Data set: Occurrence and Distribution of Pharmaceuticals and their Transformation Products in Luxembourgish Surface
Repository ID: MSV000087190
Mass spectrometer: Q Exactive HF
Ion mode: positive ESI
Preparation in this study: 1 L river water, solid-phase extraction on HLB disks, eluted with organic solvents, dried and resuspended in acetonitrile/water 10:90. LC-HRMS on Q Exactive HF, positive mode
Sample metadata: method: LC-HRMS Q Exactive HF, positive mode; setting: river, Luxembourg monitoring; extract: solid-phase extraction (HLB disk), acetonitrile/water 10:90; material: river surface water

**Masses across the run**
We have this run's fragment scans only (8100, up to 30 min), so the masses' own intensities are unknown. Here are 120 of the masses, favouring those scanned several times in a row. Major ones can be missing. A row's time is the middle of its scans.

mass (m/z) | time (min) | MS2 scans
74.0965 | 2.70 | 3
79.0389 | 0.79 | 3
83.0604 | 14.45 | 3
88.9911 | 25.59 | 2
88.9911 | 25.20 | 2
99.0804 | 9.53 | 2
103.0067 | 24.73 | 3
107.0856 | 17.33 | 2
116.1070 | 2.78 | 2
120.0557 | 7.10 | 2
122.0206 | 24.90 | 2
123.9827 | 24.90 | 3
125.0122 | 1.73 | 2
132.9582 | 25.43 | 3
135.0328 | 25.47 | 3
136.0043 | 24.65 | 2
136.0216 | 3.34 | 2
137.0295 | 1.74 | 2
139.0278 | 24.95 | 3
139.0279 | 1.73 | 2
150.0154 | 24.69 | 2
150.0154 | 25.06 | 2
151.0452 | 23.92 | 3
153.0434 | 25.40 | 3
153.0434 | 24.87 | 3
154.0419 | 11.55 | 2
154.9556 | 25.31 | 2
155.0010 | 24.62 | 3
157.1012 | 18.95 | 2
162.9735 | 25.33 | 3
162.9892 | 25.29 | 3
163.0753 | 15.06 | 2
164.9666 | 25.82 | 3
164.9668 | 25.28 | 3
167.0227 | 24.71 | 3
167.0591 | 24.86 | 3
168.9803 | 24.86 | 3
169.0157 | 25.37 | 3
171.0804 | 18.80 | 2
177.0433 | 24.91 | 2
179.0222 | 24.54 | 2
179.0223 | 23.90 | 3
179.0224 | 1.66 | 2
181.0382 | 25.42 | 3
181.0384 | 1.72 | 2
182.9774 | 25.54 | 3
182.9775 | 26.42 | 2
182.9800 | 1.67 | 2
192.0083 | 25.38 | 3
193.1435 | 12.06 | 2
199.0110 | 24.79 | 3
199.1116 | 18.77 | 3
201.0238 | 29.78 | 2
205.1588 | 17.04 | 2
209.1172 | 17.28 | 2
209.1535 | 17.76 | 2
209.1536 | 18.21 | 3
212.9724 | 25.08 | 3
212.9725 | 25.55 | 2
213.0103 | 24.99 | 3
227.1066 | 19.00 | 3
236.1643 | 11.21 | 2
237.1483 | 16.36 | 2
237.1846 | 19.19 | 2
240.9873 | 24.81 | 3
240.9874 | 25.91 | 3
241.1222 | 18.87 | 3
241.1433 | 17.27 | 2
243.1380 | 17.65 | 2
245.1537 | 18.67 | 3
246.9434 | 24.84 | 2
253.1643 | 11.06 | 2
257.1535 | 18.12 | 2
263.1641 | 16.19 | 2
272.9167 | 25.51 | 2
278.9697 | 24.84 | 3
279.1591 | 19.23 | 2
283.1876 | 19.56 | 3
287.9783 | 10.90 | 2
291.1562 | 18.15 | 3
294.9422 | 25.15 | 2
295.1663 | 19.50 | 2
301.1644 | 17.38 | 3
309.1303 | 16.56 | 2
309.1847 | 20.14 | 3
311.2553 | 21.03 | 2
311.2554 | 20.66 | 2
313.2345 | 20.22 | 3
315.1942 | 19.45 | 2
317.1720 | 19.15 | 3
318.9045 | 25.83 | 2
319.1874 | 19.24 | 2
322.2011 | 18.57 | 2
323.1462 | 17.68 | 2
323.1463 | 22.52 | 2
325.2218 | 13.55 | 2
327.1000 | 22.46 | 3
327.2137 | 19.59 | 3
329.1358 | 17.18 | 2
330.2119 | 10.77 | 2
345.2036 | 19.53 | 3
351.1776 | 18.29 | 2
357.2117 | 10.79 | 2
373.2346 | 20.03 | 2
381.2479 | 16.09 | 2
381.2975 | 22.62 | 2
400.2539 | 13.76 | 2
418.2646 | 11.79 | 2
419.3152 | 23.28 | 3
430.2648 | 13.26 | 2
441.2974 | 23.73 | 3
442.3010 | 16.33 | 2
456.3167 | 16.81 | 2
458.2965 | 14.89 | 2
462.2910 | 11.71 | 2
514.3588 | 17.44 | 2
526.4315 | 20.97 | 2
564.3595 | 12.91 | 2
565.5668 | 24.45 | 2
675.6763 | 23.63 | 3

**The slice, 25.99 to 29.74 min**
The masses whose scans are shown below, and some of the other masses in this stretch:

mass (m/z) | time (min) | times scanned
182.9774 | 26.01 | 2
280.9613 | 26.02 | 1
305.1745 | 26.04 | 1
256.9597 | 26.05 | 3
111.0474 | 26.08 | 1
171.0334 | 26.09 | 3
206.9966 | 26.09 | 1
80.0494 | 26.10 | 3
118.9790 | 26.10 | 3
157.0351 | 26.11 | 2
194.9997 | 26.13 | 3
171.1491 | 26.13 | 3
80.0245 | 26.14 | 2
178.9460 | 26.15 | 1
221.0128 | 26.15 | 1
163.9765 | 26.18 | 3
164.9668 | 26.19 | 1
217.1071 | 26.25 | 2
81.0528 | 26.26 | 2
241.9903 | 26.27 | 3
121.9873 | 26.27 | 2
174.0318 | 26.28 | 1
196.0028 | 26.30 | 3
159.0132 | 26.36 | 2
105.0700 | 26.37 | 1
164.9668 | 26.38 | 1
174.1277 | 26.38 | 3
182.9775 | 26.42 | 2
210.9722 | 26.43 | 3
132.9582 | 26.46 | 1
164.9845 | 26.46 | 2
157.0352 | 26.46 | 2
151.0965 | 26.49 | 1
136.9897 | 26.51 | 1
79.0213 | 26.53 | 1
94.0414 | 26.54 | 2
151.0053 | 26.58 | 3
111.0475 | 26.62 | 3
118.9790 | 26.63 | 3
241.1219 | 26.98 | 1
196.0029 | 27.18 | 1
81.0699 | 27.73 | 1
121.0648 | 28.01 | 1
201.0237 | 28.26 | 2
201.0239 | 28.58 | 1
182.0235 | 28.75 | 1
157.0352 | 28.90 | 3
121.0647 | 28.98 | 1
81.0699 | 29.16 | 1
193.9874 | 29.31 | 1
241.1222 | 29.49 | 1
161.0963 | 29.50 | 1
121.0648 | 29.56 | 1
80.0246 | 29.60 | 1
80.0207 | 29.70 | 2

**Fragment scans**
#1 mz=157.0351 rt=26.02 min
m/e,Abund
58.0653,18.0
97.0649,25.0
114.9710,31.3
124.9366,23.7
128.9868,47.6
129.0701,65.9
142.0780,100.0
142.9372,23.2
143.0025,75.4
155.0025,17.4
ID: Best ion formula, uncertain: C4H13O2S2+. Another ion of the same compound would help confirm this.

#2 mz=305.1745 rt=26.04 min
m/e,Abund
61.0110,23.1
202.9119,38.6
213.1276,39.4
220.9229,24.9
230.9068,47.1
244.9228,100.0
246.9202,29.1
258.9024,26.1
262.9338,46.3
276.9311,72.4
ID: The ion is C18H25O4+. This scan alone may not settle the call. Much of the strong signal is not assigned to this ion.

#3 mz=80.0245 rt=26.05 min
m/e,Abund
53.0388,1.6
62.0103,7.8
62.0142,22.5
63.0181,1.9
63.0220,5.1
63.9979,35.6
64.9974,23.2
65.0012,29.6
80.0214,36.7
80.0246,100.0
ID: The ion is C2H7OS+. The selected precursor is its M+1 isotope peak.

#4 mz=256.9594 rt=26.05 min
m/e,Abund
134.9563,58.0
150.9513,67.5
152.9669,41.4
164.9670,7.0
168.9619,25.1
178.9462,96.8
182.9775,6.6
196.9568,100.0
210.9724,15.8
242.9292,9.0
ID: Likely inorganic or metal-containing ion.

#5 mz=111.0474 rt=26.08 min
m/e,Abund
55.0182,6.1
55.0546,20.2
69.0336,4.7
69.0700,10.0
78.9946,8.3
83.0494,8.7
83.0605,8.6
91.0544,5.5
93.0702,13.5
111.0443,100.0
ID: Formula: undetermined. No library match.

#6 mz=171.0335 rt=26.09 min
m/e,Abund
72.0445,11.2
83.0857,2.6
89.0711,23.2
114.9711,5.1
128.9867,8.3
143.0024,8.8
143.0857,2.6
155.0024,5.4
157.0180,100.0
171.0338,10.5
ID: Probably not a sample metabolite as such: calcium adduct ion, CaC7H10NNa+.

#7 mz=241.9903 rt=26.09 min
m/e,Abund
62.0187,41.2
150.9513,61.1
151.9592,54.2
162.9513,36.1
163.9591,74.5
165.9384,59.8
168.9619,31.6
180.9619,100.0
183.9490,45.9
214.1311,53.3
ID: Likely inorganic or metal-containing ion.

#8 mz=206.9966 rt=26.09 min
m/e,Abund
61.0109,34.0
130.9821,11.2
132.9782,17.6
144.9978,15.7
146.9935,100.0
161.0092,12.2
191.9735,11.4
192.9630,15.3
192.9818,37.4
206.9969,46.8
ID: Formula: undetermined. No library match.

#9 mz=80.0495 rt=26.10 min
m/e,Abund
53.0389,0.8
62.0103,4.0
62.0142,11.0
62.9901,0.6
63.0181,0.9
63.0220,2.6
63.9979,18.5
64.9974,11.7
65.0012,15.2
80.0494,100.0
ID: Best ion formula, uncertain: C5H6N+.

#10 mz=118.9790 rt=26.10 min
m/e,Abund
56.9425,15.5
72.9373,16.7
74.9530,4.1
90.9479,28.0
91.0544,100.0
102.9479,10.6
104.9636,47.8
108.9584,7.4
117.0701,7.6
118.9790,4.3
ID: Losses from the precursor: C2H4 to 90.9479, C2H6O to 72.9373. Formula: undetermined. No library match.

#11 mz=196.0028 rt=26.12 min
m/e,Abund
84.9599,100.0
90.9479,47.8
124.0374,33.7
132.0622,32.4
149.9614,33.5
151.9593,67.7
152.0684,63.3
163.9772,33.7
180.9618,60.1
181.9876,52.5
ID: Likely inorganic or metal-containing ion.

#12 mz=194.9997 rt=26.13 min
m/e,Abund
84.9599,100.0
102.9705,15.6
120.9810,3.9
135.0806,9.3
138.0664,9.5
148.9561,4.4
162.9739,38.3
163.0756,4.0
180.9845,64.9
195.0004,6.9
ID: Likely inorganic or metal-containing ion.

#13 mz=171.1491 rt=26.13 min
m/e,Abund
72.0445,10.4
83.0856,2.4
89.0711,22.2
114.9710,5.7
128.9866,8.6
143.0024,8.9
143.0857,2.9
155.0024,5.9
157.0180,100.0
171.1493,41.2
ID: Best ion formula, uncertain: C9H19N2O+. Much of the strong signal is not assigned to this ion.

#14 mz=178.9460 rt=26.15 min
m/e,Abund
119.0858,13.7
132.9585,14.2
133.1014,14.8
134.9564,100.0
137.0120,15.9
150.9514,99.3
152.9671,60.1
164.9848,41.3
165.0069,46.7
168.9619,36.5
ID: Likely inorganic or metal-containing ion. This scan alone may not settle the call.

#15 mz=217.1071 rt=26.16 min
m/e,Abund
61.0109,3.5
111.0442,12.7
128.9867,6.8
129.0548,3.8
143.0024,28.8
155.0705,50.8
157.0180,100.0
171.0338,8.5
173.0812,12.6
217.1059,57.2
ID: The ion is C10H17O5+. This scan alone may not settle the call.

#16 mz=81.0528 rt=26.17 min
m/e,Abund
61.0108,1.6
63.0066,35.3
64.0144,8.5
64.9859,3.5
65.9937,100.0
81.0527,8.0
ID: Best ion formula, uncertain: C5H6N+. The selected precursor is its M+1 isotope peak.

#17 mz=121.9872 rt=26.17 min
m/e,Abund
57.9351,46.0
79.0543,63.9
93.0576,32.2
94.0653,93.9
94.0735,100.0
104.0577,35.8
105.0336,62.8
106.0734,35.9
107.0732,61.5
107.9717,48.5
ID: Formula: undetermined. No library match.

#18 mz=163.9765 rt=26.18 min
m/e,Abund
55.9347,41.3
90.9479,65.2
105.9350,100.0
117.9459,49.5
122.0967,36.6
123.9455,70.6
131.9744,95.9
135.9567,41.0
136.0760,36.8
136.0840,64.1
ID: Likely inorganic or metal-containing ion.

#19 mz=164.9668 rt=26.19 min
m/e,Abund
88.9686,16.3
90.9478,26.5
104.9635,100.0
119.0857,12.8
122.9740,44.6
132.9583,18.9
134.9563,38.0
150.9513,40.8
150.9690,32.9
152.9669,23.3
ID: Likely inorganic or metal-containing ion.

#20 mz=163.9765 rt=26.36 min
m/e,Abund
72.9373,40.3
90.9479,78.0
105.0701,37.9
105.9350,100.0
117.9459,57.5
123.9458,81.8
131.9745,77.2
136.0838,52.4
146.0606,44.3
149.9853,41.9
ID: Likely inorganic or metal-containing ion.

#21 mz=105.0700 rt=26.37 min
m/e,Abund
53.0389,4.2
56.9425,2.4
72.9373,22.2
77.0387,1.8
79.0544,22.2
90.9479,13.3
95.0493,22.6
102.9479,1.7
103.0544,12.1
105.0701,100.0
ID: The ion is C8H9+. This scan alone may not settle the call.

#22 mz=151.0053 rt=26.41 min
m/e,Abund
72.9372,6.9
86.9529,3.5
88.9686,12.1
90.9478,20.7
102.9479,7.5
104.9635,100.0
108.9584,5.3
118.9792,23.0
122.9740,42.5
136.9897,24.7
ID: Likely inorganic or metal-containing ion.

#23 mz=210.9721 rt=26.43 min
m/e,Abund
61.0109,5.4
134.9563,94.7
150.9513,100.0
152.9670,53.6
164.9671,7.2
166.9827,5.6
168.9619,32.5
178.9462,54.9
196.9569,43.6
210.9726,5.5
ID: Likely inorganic or metal-containing ion.

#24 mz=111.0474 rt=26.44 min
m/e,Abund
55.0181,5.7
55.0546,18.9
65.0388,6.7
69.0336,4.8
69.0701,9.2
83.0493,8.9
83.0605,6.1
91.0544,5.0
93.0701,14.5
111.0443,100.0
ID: Formula: undetermined. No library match.

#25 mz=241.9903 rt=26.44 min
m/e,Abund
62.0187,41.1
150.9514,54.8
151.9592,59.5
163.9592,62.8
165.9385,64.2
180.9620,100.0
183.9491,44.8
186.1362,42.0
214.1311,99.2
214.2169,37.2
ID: Likely inorganic or metal-containing ion.

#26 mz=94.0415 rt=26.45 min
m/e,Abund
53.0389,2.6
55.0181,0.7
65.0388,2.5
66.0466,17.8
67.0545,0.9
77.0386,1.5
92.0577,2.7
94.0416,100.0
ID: Losses from the precursor: CO to 66.0466. Fragments with one fitting formula: 77.0386 C6H5+, 65.0388 C5H5+, 53.0389 C4H5+. Formula: undetermined. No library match.

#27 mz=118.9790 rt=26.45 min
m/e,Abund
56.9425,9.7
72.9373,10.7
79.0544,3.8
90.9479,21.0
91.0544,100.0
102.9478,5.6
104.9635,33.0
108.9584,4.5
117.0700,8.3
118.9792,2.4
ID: Losses from the precursor: C2H4 to 90.9479, C2H6O to 72.9373. Formula: undetermined. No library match.

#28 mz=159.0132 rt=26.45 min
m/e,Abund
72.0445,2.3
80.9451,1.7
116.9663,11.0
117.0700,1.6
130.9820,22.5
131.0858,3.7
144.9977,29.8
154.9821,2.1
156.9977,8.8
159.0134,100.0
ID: Losses from the precursor: C2H4 to 130.9820, C3H6 to 116.9663. Formula: undetermined. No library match.

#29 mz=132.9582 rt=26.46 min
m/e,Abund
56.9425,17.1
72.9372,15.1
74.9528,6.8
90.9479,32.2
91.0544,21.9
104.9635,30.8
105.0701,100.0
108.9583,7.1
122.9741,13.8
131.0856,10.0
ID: Likely inorganic or metal-containing ion.

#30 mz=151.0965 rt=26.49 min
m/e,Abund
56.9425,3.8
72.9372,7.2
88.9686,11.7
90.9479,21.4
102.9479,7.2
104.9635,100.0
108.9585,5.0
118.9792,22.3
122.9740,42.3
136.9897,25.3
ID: C6H15O4+; most likely C6H14O4 as [M+H]+. No structure assigned. Much of the strong signal is not assigned to this ion.

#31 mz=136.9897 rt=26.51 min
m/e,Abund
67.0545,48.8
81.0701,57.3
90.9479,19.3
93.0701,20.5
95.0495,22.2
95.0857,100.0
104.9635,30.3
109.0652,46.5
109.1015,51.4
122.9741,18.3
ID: Probably not a sample metabolite as such: iron adduct ion, FeC2H9O3+. This scan alone may not settle the call.

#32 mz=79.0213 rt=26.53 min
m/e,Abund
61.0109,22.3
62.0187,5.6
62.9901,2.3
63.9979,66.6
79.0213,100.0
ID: C2H6OS, seen as [M+H]+; assigned to Dimethyl sulfoxide, C[S+](C)[O-].
Assigned peaks:
  61.0109 C2H5S+ (loss of H2O)
  79.0213 precursor
Chance of each structure for C2H6OS [M+H]+:
  Dimethyl sulfoxide, C[S+](C)[O-] (0.90)
  something else (0.10)

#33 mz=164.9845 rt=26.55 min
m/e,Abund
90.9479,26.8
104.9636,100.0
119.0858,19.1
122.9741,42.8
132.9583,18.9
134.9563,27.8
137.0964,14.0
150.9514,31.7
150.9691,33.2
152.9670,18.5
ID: Likely inorganic or metal-containing ion.

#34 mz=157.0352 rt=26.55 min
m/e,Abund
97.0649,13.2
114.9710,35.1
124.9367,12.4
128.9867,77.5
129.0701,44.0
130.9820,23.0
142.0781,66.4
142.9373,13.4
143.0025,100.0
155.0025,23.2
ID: Best ion formula, uncertain: C4H13O2S2+. Another ion of the same compound would help confirm this.

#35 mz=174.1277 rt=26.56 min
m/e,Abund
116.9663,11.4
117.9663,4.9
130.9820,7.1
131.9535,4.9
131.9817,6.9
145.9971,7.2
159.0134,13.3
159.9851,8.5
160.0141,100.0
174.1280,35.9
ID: Best ion formula, uncertain: C12H16N+. Another ion of the same compound would help confirm this. Much of the strong signal is not assigned to this ion.

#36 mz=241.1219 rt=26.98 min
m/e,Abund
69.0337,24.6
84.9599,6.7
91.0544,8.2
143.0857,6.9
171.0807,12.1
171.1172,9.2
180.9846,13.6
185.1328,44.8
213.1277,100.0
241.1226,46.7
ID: The ion is C16H17O2+.
Assigned peaks:
  69.0337 C4H5O+
  91.0544 C7H7+
  143.0857 C11H11+ (loss of C5H6O2)
  171.0807 C12H11O+ (loss of C4H6O)
  171.1172 C13H15+ (loss of C3H2O2)
  185.1328 C14H17+ (loss of C2O2)
  213.1277 C15H17O+ (loss of CO)
  241.1226 precursor

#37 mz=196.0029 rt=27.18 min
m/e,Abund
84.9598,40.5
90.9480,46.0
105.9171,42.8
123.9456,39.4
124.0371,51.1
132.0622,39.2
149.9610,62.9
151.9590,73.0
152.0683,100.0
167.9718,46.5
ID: Likely inorganic or metal-containing ion.

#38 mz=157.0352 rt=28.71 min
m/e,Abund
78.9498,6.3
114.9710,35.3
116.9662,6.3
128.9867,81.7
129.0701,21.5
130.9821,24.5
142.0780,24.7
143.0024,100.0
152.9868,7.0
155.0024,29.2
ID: Best ion formula, uncertain: C4H13O2S2+. Another ion of the same compound would help confirm this.

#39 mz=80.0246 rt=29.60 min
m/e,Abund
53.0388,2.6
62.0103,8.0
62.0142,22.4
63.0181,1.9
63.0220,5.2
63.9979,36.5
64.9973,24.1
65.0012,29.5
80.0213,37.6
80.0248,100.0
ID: The ion is C2H7OS+. The selected precursor is its M+1 isotope peak.

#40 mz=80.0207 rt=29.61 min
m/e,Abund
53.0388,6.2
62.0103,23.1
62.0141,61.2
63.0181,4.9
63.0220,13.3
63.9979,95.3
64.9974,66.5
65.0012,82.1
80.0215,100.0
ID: Losses from the precursor: H2O to 62.0103. Formula: undetermined. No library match.

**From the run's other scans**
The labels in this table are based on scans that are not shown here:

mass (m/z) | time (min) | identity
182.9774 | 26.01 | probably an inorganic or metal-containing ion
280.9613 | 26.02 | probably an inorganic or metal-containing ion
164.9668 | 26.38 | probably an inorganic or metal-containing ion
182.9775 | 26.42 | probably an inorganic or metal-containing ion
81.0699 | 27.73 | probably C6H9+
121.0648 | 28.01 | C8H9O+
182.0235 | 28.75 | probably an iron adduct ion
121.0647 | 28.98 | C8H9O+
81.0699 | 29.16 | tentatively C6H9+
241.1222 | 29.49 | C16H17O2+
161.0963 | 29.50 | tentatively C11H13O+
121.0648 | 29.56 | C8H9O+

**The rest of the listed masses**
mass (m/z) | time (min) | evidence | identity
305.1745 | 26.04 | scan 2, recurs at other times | probably C18H25O4+ (the spectrum may be mixed) (perhaps background, or a peak's tail)
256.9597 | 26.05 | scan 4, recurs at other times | probably an inorganic or metal-containing ion (perhaps background, or a peak's tail)
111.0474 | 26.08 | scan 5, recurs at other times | unknown (perhaps background, or a peak's tail)
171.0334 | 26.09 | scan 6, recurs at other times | probably a calcium adduct ion (perhaps background, or a peak's tail)
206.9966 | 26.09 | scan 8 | unknown
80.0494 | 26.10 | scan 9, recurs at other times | tentatively C5H6N+ (perhaps background, or a peak's tail)
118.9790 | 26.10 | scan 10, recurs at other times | unknown (perhaps background, or a peak's tail)
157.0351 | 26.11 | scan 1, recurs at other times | tentatively C4H13O2S2+ (perhaps background, or a peak's tail)
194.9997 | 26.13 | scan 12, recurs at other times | probably an inorganic or metal-containing ion (perhaps background, or a peak's tail)
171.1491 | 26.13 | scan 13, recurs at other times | tentatively C9H19N2O+ (the spectrum may be mixed) (perhaps background, or a peak's tail)
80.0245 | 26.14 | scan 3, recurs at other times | perhaps an isotope peak of C2H7OS+ (perhaps background, or a peak's tail)
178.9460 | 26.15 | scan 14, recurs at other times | probably an inorganic or metal-containing ion (perhaps background, or a peak's tail)
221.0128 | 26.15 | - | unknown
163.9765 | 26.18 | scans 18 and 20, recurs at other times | probably an inorganic or metal-containing ion (perhaps background, or a peak's tail)
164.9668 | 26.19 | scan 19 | probably an inorganic or metal-containing ion
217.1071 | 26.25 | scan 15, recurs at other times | probably C10H17O5+ (perhaps background, or a peak's tail)
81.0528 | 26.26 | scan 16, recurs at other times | perhaps an isotope peak of C5H6N+ (perhaps background, or a peak's tail)
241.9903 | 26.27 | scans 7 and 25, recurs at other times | probably an inorganic or metal-containing ion (perhaps background, or a peak's tail)
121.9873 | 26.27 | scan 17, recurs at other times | unknown (perhaps background, or a peak's tail)
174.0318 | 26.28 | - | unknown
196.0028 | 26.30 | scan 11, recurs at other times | probably an inorganic or metal-containing ion (perhaps background, or a peak's tail)
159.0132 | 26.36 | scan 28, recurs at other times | unknown (perhaps background, or a peak's tail)
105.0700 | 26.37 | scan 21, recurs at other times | probably C8H9+ (perhaps background, or a peak's tail)
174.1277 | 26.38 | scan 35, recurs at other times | tentatively C12H16N+ (the spectrum may be mixed) (perhaps background, or a peak's tail)
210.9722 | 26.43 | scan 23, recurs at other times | probably an inorganic or metal-containing ion (perhaps background, or a peak's tail)
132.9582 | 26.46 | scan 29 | probably an inorganic or metal-containing ion
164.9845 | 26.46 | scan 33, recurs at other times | probably an inorganic or metal-containing ion (perhaps background, or a peak's tail)
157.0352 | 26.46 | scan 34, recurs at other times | tentatively C4H13O2S2+ (perhaps background, or a peak's tail)
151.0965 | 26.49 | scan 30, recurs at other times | probably C6H14O4 [M+H]+ (the spectrum may be mixed) (perhaps background, or a peak's tail)
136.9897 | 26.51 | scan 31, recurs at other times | probably an iron adduct ion (perhaps background, or a peak's tail)
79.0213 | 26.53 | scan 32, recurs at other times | Dimethyl sulfoxide, C2H6OS [M+H]+, usually a lab contaminant (perhaps background, or a peak's tail)
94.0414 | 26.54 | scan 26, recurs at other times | unknown (perhaps background, or a peak's tail)
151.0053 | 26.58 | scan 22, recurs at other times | probably an inorganic or metal-containing ion (perhaps background, or a peak's tail)
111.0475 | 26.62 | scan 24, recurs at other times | unknown (perhaps background, or a peak's tail)
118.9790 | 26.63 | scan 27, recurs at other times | unknown (perhaps background, or a peak's tail)
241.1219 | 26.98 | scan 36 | C16H17O2+
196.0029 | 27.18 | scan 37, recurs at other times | probably an inorganic or metal-containing ion (perhaps background, or a peak's tail)
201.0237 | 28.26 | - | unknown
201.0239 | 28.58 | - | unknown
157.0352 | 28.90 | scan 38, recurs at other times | tentatively C4H13O2S2+ (perhaps background, or a peak's tail)
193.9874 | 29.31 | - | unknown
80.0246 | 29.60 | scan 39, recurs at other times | perhaps an isotope peak of C2H7OS+ (perhaps background, or a peak's tail)
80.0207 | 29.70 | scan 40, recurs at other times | unknown (perhaps background, or a peak's tail)